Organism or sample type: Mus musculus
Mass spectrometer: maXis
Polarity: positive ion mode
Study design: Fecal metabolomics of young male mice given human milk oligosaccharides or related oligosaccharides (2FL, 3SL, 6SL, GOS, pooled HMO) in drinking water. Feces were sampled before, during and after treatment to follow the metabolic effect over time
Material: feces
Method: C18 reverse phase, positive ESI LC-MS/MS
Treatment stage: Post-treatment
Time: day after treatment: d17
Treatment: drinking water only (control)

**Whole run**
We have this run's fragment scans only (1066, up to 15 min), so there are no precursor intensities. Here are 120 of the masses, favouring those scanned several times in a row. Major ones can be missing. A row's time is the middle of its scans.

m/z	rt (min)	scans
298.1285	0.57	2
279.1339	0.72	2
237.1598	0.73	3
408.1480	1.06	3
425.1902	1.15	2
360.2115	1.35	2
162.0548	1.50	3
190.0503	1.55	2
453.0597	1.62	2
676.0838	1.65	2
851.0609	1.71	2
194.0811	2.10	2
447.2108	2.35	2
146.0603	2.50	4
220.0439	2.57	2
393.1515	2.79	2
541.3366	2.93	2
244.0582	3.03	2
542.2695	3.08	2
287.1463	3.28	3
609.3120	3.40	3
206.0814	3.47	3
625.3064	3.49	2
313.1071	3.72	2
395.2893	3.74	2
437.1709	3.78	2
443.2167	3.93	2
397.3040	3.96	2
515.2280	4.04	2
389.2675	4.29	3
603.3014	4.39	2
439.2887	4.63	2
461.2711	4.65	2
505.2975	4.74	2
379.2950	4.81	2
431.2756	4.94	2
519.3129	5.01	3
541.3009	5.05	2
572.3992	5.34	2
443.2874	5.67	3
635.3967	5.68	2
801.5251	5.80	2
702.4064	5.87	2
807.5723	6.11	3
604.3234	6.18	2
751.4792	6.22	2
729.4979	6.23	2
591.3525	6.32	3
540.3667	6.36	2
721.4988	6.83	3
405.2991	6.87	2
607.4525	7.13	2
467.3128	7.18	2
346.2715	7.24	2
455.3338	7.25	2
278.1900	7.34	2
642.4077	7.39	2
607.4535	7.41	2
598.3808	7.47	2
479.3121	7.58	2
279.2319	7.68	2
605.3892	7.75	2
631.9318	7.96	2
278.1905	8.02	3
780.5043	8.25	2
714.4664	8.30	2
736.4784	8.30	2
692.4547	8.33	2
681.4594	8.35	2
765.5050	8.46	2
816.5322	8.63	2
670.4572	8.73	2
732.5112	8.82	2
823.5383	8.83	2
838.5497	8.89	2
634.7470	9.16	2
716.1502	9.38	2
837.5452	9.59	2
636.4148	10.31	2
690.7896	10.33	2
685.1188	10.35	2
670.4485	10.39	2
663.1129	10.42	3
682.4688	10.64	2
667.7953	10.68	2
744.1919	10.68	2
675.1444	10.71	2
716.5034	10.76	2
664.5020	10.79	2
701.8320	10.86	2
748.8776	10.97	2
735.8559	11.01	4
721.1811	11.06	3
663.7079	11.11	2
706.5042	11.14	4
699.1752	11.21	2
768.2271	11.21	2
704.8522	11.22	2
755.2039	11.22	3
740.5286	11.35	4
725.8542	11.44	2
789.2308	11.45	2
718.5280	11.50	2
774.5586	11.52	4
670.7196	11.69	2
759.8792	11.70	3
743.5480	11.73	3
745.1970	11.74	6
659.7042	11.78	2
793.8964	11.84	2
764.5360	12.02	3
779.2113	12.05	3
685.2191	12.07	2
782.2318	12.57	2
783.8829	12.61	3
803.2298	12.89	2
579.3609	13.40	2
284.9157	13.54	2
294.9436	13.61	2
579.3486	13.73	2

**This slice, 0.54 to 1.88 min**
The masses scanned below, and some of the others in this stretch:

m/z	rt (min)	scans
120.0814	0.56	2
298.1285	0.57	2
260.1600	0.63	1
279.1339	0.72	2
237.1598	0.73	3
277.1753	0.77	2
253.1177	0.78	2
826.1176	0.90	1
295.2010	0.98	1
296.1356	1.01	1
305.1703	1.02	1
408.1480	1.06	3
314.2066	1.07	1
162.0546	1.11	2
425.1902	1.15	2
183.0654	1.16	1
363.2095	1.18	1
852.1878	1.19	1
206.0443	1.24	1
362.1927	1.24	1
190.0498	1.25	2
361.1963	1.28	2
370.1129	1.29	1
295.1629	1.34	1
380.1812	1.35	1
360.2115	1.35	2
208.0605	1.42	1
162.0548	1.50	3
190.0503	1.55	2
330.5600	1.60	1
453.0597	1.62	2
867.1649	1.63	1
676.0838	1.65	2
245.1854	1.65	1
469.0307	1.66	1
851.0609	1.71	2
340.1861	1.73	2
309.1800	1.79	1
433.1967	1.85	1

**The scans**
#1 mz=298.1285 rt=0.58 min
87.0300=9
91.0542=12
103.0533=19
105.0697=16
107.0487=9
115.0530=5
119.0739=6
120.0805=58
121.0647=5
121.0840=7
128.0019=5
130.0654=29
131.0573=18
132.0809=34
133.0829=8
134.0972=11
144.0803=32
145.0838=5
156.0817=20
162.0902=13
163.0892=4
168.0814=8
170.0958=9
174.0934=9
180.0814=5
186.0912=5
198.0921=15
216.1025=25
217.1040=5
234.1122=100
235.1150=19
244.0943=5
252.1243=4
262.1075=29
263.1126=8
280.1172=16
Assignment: C14H20NO6+; most likely C14H19NO6 as [M+H]+. No structure assigned. Estimated probability 0.99.
Ranked candidates for C14H19NO6 [M+H]+: O=C(O)C(Cc1ccccc1)NCC1(O)OCC(O)C1O (0.28) | O=CC(NC(Cc1ccccc1)C(=O)O)C(O)C(O)CO (in silico) (0.05) | O=C(O)C(Cc1ccccc1)N=CC(O)C(O)C(O)CO (in silico) (0.03) | something else (0.64)
Annotated peaks: 280.1172 C14H18NO5+ | 262.1075 C14H16NO4+ | 252.1243 C13H18NO4+ | 234.1122 C13H16NO3+ | 216.1025 C13H14NO2+ | 198.0921 C13H12NO+ | 186.0912 C12H12NO+ | 180.0814 C13H10N+ | 170.0958 C12H12N+ | 168.0814 C12H10N+ | 162.0902 C10H12NO+ | 156.0817 C11H10N+ | 144.0803 C10H10N+ | 134.0972 C9H12N+ | 132.0809 C9H10N+ | 130.0654 C9H8N+ | 121.0647 C8H9O+ | 120.0805 C8H10N+ | 115.0530 C9H7+ | 107.0487 C7H7O+ | 105.0697 C8H9+ | 103.0533 C8H7+ | 91.0542 C7H7+

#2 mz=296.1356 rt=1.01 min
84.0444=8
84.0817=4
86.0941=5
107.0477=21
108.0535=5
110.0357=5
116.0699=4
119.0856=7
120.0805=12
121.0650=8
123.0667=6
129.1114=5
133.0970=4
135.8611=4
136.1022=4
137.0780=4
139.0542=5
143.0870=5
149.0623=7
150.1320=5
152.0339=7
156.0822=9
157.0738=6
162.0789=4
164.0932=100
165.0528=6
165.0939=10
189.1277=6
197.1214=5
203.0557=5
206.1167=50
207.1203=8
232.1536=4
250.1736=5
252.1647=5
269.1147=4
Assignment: C12H18N5O4+; most likely C12H17N5O4 as [M+H]+. No structure assigned. Estimated probability 0.84.
Ranked candidates for C12H17N5O4 [M+H]+: N6,N6-Dimethyladenosine, CN(C)c1ncnc2c1ncn2C1OC(CO)C(O)C1O (0.22) | n6-ethyladenosine, CCNc1ncnc2c1ncn2C1OC(CO)C(O)C1O (0.04) | something else (0.74)
Annotated peaks: 203.0557 C9H7N4O2+ | 164.0932 C7H10N5+ | 152.0339 C7H6NO3+ | 133.0970 C5H13N2O2+ | 123.0667 C5H7N4+ | 121.0650 C8H9O+ | 120.0805 C8H10N+ | 119.0856 C9H11+ | 116.0699 C5H10NO2+ | 84.0817 C5H10N+ | 84.0444 C4H6NO+

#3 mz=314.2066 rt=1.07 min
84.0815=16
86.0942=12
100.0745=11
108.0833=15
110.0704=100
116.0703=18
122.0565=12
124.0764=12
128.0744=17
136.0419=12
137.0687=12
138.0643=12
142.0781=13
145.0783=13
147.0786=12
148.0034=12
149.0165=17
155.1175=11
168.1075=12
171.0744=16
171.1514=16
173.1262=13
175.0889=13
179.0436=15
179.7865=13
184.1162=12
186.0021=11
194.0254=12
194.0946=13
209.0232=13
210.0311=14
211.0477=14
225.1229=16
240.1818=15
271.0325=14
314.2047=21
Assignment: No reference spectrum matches. Formula: undetermined. By mass alone: 124.0764 C7H10NO+, 116.0703 C5H10NO2+, 84.0815 C5H10N+. Often a marker: 84.0815 (lysine or pipecolate immonium); isomers are possible.

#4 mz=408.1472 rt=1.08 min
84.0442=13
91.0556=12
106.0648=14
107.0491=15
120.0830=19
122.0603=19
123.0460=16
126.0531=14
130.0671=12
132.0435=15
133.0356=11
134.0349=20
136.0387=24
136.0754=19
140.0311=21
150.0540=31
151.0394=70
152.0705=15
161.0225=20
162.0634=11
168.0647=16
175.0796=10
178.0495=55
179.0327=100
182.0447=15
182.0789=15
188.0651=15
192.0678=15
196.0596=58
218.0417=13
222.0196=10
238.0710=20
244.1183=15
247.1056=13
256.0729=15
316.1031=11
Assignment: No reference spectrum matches. Ranked ion formulas (unconfirmed): C20H26NO6S+ 0.46. Losses from the precursor: C12H20O10 to 84.0442. By mass alone: 106.0648 C7H8N+, 84.0442 C4H6NO+.

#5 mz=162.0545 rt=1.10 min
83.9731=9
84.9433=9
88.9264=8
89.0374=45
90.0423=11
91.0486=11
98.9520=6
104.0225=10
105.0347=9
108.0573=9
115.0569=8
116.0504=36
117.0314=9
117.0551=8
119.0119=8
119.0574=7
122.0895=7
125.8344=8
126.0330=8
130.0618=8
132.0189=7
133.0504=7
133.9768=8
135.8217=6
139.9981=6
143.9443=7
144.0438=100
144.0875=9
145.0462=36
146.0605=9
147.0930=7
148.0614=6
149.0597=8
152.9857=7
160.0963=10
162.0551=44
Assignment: C9H8NO2+; most likely C9H7NO2 as [M+H]+. No structure assigned. Estimated probability 1.00.
Ranked candidates for C9H7NO2 [M+H]+: 2,8-Quinolinediol, O=c1ccc2cccc(O)c2[nH]1 (0.10) | quinoline-2,6-diol, Oc1ccc2nc(O)ccc2c1 (0.05) | something else (0.85)
Annotated peaks: 162.0551 C9H8NO2+ (precursor) | 144.0438 C9H6NO+ | 116.0504 C8H6N+ | 89.0374 C7H5+

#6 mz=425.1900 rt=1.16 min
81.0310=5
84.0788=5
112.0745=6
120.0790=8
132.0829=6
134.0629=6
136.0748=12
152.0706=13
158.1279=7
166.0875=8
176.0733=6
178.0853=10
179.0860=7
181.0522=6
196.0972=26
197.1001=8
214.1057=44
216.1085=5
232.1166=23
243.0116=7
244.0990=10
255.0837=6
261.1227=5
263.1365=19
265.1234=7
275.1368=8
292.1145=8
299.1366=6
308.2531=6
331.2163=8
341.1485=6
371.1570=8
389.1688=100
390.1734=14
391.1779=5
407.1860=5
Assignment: C20H29N2O8+; most likely C20H28N2O8 as [M+H]+. No structure assigned. Estimated probability 0.93. Class: Carboxylic acids and derivatives.
Ranked candidates for C20H28N2O8 [M+H]+: O=C(O)C(Cc1ccccc1)NC(=O)C1CCCN1CC(=O)C(O)C(O)C(O)CO (in silico) (0.18) | O=C(O)C(Cc1ccccc1)NC(=O)C1CCCN1CC1(O)OC(CO)C(O)C1O (in silico) (0.06) | something else (0.76)
Annotated peaks: 389.1688 C20H25N2O6+ | 341.1485 C19H21N2O4+ | 299.1366 C17H19N2O3+ | 275.1368 C15H19N2O3+ | 265.1234 C18H17O2+ | 261.1227 C14H17N2O3+ | 243.0116 C9H7O8+ | 232.1166 C10H18NO5+ | 214.1057 C10H16NO4+ | 196.0972 C10H14NO3+ | 179.0860 C14H11+ | 178.0853 C10H12NO2+ | 152.0706 C8H10NO2+ | 136.0748 C8H10NO+ | 112.0745 C6H10NO+

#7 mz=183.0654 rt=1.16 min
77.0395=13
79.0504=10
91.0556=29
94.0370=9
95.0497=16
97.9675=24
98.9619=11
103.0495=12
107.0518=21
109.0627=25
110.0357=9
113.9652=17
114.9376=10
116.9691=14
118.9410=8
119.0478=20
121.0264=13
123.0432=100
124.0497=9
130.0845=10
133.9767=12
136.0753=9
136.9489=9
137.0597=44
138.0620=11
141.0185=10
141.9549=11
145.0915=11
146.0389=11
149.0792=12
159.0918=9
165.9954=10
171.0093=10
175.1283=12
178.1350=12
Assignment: C9H11O4+; most likely C9H10O4 as [M+H]+. No structure assigned. Some main peaks are unassigned, so the spectrum may be mixed.

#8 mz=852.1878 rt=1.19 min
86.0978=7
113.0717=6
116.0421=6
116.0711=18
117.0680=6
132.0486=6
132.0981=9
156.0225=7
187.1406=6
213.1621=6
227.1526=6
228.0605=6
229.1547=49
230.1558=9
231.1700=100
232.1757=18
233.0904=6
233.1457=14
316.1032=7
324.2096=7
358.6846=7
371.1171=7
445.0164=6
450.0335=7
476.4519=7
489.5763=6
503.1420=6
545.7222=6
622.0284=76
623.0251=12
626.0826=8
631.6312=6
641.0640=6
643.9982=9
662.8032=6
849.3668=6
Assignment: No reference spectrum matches. Formula: undetermined. By mass alone: 116.0711 C5H10NO2+, 113.0717 C5H9N2O+.

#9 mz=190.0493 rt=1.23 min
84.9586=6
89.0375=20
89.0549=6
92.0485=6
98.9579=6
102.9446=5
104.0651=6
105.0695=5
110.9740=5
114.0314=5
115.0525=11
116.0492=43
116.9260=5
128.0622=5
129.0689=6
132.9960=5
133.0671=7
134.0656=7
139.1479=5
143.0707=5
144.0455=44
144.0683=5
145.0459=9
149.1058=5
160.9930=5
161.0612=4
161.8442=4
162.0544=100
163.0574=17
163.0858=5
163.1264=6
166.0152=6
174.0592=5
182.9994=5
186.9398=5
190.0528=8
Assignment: C10H8NO3+; most likely C10H7NO3 as [M+H]+. No structure assigned. Estimated probability 0.94.
Ranked candidates for C10H7NO3 [M+H]+: 8-hydroxy-2-quinolinecarboxylic acid, O=C(O)c1ccc2cccc(O)c2n1 (0.09) | Kynurenic acid, O=C(O)c1cc(=O)c2ccccc2[nH]1 (0.06) | something else (0.85)
Annotated peaks: 162.0544 C9H8NO2+ | 116.0492 C8H6N+ | 92.0485 C6H6N+ | 89.0375 C7H5+

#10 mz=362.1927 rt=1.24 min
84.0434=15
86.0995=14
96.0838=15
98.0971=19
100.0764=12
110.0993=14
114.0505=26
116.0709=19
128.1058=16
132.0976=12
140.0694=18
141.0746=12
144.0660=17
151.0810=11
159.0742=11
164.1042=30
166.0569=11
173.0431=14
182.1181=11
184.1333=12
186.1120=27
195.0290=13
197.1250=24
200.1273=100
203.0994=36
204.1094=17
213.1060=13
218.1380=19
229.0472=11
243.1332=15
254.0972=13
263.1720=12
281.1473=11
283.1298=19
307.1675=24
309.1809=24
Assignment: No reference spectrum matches. Formula: undetermined. By mass alone: 116.0709 C5H10NO2+, 100.0764 C5H10NO+, 98.0971 C6H12N+.

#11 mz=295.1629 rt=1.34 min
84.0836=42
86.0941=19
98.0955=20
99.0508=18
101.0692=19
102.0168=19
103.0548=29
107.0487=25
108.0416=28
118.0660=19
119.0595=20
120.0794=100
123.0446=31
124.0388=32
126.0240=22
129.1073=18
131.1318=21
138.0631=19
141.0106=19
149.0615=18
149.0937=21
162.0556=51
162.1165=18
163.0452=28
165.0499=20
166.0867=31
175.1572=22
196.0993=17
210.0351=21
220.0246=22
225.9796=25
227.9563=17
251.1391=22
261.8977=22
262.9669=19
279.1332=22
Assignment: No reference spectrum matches. Formula: undetermined. By mass alone: 98.0955 C6H12N+.

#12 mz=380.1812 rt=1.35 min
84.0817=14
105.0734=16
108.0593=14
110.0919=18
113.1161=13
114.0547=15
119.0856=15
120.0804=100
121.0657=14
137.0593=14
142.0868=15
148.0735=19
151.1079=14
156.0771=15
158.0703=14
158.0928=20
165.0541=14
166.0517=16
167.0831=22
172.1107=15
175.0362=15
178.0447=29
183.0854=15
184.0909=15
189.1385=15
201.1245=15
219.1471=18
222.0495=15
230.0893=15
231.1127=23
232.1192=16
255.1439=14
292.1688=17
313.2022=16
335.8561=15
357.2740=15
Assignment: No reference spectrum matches. Formula: undetermined. By mass alone: 142.0868 C7H12NO2+, 121.0657 C8H9O+, 120.0804 C8H10N+, 119.0856 C9H11+, 114.0547 C5H8NO2+, 84.0817 C5H10N+. Often a marker: 120.0804 (phenylalanine immonium); isomers are possible.

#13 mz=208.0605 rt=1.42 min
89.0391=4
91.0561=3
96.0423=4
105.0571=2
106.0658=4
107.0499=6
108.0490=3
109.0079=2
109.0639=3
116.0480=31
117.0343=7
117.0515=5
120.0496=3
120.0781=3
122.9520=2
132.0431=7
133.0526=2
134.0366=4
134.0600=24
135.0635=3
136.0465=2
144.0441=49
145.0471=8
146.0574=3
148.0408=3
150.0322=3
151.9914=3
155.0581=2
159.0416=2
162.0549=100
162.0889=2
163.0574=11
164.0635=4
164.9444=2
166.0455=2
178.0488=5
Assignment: C10H10NO4+; most likely C10H9NO4 as [M+H]+. No structure assigned. Estimated probability 0.96. Class: Indoles and derivatives.
Ranked candidates for C10H9NO4 [M+H]+: 2-(7-hydroxy-2-oxo-1,3-dihydroindol-3-yl)acetic acid, O=C(O)CC1C(=O)Nc2c(O)cccc21 (0.14) | 2-(6-hydroxy-2-oxo-1,3-dihydroindol-3-yl)acetic acid, O=C(O)CC1C(=O)Nc2cc(O)ccc21 (0.05) | 2-(5-hydroxy-2-oxo-1,3-dihydroindol-3-yl)acetic acid, O=C(O)CC1C(=O)Nc2ccc(O)cc21 (in silico) (0.03) | something else (0.78)
Annotated peaks: 178.0488 C9H8NO3+ | 162.0549 C9H8NO2+ | 144.0441 C9H6NO+ | 134.0600 C8H8NO+ | 132.0431 C8H6NO+ | 117.0343 C8H5O+ | 116.0480 C8H6N+ | 107.0499 C7H7O+ | 106.0658 C7H8N+ | 89.0391 C7H5+

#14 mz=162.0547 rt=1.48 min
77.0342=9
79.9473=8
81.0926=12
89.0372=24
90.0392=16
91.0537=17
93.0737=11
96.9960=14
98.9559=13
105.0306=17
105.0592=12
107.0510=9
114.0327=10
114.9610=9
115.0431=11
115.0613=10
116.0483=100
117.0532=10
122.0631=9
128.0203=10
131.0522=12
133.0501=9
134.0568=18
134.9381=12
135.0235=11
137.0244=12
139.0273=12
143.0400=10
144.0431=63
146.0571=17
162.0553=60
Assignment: C9H8NO2+; most likely C9H7NO2 as [M+H]+. No structure assigned.

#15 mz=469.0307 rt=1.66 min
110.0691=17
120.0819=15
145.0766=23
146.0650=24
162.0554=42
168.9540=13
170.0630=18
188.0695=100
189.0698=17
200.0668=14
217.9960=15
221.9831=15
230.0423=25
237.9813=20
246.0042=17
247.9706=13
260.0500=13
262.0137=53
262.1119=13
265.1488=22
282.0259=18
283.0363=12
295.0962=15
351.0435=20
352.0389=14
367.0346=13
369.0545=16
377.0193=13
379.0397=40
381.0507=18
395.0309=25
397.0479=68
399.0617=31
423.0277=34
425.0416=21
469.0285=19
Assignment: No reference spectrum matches. Formula: undetermined. Losses from the precursor: CO2 to 425.0416, CH2O2 to 423.0277, C2H2O3 to 395.0309.

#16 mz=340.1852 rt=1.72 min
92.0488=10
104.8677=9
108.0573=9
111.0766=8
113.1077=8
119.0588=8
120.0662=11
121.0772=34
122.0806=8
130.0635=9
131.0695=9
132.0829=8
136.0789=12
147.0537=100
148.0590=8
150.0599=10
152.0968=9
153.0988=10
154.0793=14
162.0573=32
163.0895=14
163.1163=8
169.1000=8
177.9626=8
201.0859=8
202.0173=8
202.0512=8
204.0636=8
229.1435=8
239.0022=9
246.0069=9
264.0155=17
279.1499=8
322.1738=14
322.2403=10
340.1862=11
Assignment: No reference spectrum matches. Formula: undetermined. Losses from the precursor: H2O to 322.1738. By mass alone: 113.1077 C6H13N2+.

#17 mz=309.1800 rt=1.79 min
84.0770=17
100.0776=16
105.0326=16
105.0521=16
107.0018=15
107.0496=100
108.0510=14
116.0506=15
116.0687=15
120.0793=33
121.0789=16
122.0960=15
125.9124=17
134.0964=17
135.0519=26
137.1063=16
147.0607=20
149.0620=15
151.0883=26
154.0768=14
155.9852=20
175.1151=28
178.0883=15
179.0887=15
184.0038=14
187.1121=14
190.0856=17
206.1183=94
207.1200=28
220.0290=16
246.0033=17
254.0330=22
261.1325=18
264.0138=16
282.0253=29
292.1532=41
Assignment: C16H25N2O4+; most likely C16H24N2O4 as [M+H]+. No structure assigned. Some main peaks are unassigned, so the spectrum may be mixed.

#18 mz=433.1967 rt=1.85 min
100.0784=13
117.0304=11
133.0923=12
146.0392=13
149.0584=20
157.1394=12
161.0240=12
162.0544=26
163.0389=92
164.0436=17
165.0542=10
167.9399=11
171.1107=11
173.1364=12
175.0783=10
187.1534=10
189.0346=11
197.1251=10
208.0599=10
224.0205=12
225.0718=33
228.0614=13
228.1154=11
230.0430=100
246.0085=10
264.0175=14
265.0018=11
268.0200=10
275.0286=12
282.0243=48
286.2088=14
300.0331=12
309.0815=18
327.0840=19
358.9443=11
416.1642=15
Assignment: Ion formula probably C22H29N2O7+. A better scan would help confirm this. Estimated probability 0.71.
Annotated peaks: 275.0286 C12H7N2O6+ | 230.0430 C12H8NO4+ | 225.0718 C6H13N2O7+ | 208.0599 C10H10NO4+ | 165.0542 C9H9O3+ | 163.0389 C9H7O3+ | 162.0544 C9H8NO2+ | 161.0240 C9H5O3+ | 149.0584 C9H9O2+ | 117.0304 C3H5N2O3+

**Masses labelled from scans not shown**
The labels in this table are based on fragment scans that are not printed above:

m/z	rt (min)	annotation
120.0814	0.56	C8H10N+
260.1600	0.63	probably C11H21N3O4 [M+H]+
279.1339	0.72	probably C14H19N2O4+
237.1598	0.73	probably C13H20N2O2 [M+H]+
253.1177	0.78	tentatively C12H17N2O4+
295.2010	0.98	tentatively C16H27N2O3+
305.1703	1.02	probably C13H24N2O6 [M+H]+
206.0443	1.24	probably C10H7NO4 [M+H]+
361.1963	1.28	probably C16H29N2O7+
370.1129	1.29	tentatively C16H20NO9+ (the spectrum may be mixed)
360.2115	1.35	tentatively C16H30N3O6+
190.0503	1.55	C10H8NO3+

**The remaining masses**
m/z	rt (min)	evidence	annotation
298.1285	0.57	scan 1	probably C14H19NO6 [M+H]+
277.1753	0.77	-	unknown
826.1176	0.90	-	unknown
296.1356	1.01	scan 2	probably C12H17N5O4 [M+H]+
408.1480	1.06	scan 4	unknown
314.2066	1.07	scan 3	unknown
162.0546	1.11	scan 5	probably C9H7NO2 [M+H]+
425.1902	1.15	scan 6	probably C20H28N2O8 [M+H]+
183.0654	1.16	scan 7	probably C9H10O4 [M+H]+ (the spectrum may be mixed)
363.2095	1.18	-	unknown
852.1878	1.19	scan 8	unknown
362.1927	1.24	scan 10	unknown
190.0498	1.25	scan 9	probably C10H7NO3 [M+H]+
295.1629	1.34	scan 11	unknown
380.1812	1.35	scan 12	unknown
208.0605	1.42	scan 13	probably C10H9NO4 [M+H]+
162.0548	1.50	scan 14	probably C9H7NO2 [M+H]+
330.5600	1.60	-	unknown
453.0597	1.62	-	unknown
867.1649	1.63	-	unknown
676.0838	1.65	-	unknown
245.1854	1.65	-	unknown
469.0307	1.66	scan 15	unknown
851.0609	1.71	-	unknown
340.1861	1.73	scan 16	unknown
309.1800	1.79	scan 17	probably C16H24N2O4 [M+H]+ (the spectrum may be mixed)
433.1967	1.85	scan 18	tentatively C22H29N2O7+